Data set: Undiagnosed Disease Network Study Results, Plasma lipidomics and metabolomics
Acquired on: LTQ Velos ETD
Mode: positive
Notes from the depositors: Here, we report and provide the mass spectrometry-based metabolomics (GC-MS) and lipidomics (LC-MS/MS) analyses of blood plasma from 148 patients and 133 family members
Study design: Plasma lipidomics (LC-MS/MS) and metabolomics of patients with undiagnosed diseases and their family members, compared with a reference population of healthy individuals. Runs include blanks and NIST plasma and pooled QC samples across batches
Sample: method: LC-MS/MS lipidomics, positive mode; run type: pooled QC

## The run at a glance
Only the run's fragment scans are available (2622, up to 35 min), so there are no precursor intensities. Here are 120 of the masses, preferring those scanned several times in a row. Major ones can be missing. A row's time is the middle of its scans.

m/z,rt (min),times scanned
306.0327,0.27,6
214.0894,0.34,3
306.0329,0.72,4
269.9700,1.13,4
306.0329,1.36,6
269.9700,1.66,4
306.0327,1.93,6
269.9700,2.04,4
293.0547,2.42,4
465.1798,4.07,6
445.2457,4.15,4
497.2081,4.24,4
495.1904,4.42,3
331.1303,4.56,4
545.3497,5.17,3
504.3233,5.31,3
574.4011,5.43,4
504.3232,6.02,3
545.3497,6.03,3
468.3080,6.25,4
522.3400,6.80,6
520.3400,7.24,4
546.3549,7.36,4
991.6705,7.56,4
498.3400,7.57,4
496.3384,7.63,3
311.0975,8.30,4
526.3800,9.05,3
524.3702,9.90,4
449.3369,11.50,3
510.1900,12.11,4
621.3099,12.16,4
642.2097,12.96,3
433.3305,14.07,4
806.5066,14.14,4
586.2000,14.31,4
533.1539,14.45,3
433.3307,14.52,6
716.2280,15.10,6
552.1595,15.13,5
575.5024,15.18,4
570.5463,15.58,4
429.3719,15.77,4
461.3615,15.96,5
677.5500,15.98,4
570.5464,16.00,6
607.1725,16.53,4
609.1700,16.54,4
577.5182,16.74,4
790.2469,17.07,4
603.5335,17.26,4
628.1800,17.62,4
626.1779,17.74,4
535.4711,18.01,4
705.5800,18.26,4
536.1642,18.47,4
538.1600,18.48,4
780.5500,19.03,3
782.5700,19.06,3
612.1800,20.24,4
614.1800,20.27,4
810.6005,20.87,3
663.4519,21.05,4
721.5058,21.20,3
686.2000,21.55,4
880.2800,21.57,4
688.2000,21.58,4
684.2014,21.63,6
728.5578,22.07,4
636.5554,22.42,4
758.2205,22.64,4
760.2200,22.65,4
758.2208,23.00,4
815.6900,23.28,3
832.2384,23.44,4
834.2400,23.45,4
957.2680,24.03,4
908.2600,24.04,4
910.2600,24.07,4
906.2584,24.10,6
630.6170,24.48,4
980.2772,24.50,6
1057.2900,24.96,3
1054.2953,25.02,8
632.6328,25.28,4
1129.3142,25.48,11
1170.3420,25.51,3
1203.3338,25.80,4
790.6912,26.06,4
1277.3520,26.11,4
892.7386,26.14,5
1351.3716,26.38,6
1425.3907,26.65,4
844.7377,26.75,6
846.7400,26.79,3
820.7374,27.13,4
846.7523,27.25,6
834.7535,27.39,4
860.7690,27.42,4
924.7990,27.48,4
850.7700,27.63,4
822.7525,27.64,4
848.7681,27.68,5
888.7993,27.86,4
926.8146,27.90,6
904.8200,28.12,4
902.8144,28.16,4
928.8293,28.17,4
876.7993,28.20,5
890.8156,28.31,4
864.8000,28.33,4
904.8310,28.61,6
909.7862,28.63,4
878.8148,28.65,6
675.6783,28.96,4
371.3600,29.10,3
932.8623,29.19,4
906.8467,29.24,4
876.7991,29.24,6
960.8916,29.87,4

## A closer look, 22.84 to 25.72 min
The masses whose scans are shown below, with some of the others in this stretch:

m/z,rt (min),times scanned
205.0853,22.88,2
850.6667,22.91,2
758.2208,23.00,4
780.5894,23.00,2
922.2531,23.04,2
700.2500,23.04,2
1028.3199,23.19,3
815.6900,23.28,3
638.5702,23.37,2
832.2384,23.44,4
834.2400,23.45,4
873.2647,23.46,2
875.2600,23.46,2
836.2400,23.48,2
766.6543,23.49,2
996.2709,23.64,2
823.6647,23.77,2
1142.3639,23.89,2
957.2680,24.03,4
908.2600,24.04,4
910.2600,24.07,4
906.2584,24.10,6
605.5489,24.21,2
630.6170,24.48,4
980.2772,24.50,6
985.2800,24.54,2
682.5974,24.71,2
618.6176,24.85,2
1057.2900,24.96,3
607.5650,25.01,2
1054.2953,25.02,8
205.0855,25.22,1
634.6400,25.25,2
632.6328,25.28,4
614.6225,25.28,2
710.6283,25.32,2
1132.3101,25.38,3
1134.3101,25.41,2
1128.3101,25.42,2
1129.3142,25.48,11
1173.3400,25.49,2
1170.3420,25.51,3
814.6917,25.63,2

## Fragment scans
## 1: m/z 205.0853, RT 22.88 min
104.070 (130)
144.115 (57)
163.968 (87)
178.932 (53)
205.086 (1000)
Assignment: Ion formula probably C12H13O3+. This scan alone may not settle the call.

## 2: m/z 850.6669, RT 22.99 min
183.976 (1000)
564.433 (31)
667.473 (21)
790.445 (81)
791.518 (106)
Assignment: Probably PC 42:3, C50H94NO8P, as [M+H-H2O]+.

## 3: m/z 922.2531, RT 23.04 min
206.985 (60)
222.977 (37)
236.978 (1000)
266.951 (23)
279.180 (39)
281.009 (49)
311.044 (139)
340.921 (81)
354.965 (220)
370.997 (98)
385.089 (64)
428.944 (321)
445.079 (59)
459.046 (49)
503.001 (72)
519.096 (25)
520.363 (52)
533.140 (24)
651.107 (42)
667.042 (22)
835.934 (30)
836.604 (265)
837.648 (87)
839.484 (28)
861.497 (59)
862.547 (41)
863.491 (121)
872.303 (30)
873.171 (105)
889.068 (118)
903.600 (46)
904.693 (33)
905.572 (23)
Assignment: Likely siloxane background ion. This scan alone may not settle the call.

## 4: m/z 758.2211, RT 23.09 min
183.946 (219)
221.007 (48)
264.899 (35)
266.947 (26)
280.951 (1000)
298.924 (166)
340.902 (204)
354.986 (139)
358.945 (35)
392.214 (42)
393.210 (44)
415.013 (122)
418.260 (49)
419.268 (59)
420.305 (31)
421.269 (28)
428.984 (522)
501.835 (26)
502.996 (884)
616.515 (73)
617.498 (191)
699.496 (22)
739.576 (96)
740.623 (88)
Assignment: Likely siloxane background ion. This scan alone may not settle the call.

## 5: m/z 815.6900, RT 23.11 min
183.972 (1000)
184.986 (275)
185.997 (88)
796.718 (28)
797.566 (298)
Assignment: Ion formula probably C47H94N2O6P+. What was isolated is the M+2 isotope of that ion.

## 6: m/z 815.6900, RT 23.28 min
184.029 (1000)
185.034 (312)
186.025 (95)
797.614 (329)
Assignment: Tentatively the lipid SM 42:2;O2 (C47H93N2O6P, [M+H]+). What was isolated is the M+2 isotope of that ion.

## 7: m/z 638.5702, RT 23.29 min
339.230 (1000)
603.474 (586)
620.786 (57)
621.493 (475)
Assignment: Ion formula probably C39H76NO5+. This scan alone may not settle the call. Much of the strong signal is not assigned to this ion.

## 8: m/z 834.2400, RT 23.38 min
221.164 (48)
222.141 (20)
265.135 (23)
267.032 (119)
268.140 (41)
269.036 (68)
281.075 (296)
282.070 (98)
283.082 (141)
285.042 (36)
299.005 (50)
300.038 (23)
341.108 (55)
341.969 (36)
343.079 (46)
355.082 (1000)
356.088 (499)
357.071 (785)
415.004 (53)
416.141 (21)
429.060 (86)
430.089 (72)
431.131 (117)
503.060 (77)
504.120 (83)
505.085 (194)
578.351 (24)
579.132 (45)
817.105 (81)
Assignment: Likely siloxane background ion. This scan alone may not settle the call.

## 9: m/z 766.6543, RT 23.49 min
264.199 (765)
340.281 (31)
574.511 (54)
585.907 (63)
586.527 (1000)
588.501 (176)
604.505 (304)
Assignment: Ion formula C46H88NO7+; adduct and structure open. This scan alone may not settle the call.

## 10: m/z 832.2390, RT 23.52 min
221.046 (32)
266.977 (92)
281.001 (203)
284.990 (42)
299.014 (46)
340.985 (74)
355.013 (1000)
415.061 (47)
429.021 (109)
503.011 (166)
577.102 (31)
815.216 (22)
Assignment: Likely siloxane background ion. This scan alone may not settle the call.

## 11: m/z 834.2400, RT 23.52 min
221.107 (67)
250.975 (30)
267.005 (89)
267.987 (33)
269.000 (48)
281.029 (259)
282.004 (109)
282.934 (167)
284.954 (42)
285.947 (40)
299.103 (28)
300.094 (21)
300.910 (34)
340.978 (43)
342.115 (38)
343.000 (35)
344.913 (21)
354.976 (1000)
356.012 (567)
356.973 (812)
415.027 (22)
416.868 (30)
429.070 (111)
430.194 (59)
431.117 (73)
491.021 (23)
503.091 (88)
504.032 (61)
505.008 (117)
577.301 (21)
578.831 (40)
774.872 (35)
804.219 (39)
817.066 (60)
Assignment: Likely siloxane background ion. This scan alone may not settle the call.

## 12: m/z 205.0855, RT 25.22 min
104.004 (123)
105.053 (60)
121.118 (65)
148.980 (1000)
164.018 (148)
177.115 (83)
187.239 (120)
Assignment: Ion formula probably C12H13O3+. This scan alone may not settle the call. Much of the strong signal is not assigned to this ion.

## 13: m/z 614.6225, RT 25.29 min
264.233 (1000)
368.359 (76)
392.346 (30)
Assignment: Ion formula probably C42H80NO+.
Fragment ions: 264.233 C17H30NO+

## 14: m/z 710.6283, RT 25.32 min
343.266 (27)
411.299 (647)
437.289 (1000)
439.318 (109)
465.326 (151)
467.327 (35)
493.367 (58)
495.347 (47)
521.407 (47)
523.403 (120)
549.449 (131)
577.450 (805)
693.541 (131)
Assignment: Ion formula C43H84NO6+; adduct and structure open. This scan alone may not settle the call. Much of the strong signal is not assigned to this ion.

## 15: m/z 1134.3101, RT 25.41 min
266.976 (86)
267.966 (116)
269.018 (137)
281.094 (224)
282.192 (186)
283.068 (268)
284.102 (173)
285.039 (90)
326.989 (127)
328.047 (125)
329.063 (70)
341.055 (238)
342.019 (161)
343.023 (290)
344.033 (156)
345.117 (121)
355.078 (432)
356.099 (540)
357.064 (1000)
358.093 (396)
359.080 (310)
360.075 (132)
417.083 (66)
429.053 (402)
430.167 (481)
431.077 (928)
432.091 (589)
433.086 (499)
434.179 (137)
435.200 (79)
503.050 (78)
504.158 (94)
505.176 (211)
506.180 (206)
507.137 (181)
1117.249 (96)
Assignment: Likely siloxane background ion. This scan alone may not settle the call.

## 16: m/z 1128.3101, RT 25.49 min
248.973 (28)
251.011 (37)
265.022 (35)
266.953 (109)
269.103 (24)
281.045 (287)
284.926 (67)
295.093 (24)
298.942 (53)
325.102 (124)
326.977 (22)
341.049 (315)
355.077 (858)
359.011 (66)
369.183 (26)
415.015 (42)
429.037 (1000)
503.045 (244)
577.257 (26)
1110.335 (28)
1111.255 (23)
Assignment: Likely siloxane background ion. This scan alone may not settle the call.

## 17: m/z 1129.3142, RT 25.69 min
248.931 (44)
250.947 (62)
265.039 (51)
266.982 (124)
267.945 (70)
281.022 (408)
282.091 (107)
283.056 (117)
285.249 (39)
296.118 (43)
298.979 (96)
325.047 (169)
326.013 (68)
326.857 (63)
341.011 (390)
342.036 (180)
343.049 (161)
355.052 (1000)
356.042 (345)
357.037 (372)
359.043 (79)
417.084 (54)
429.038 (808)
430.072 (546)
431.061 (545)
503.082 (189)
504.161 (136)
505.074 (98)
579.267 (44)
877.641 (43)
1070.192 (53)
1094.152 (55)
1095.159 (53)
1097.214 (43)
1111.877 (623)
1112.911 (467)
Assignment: Likely siloxane background ion. This scan alone may not settle the call.

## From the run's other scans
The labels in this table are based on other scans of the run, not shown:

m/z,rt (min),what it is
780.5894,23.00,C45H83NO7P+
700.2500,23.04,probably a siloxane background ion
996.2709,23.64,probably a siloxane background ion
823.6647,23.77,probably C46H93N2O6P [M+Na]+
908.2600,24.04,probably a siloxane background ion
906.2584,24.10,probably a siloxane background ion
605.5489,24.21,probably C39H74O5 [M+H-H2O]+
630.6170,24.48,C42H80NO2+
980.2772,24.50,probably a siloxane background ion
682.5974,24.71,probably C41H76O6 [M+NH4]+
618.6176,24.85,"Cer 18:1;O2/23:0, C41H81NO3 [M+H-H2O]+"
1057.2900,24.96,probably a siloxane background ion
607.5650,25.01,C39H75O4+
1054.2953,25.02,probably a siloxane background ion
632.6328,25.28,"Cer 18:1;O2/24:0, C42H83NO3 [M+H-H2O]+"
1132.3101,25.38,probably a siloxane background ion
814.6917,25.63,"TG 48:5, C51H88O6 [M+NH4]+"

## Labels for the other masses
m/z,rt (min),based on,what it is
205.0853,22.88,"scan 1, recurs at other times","tentatively C12H13O3+ (perhaps background, or a peak's tail)"
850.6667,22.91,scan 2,"likely PC 42:3, C50H94NO8P [M+H-H2O]+"
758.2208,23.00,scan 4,probably a siloxane background ion
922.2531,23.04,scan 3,probably a siloxane background ion
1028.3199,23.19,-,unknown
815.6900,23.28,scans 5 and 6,perhaps an isotope peak of C47H94N2O6P+
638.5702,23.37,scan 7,tentatively C39H76NO5+ (the spectrum may be mixed)
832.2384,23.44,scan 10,probably a siloxane background ion
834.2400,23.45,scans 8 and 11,probably a siloxane background ion
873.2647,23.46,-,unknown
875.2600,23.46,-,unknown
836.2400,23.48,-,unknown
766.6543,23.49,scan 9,probably C46H88NO7+
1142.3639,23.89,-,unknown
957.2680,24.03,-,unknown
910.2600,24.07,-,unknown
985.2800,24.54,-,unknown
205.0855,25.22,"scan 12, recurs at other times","tentatively C12H13O3+ (the spectrum may be mixed) (perhaps background, or a peak's tail)"
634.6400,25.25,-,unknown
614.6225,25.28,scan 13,tentatively C42H80NO+
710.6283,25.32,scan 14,probably C43H84NO6+ (the spectrum may be mixed)
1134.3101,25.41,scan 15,probably a siloxane background ion
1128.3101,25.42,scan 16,probably a siloxane background ion
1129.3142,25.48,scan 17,probably a siloxane background ion
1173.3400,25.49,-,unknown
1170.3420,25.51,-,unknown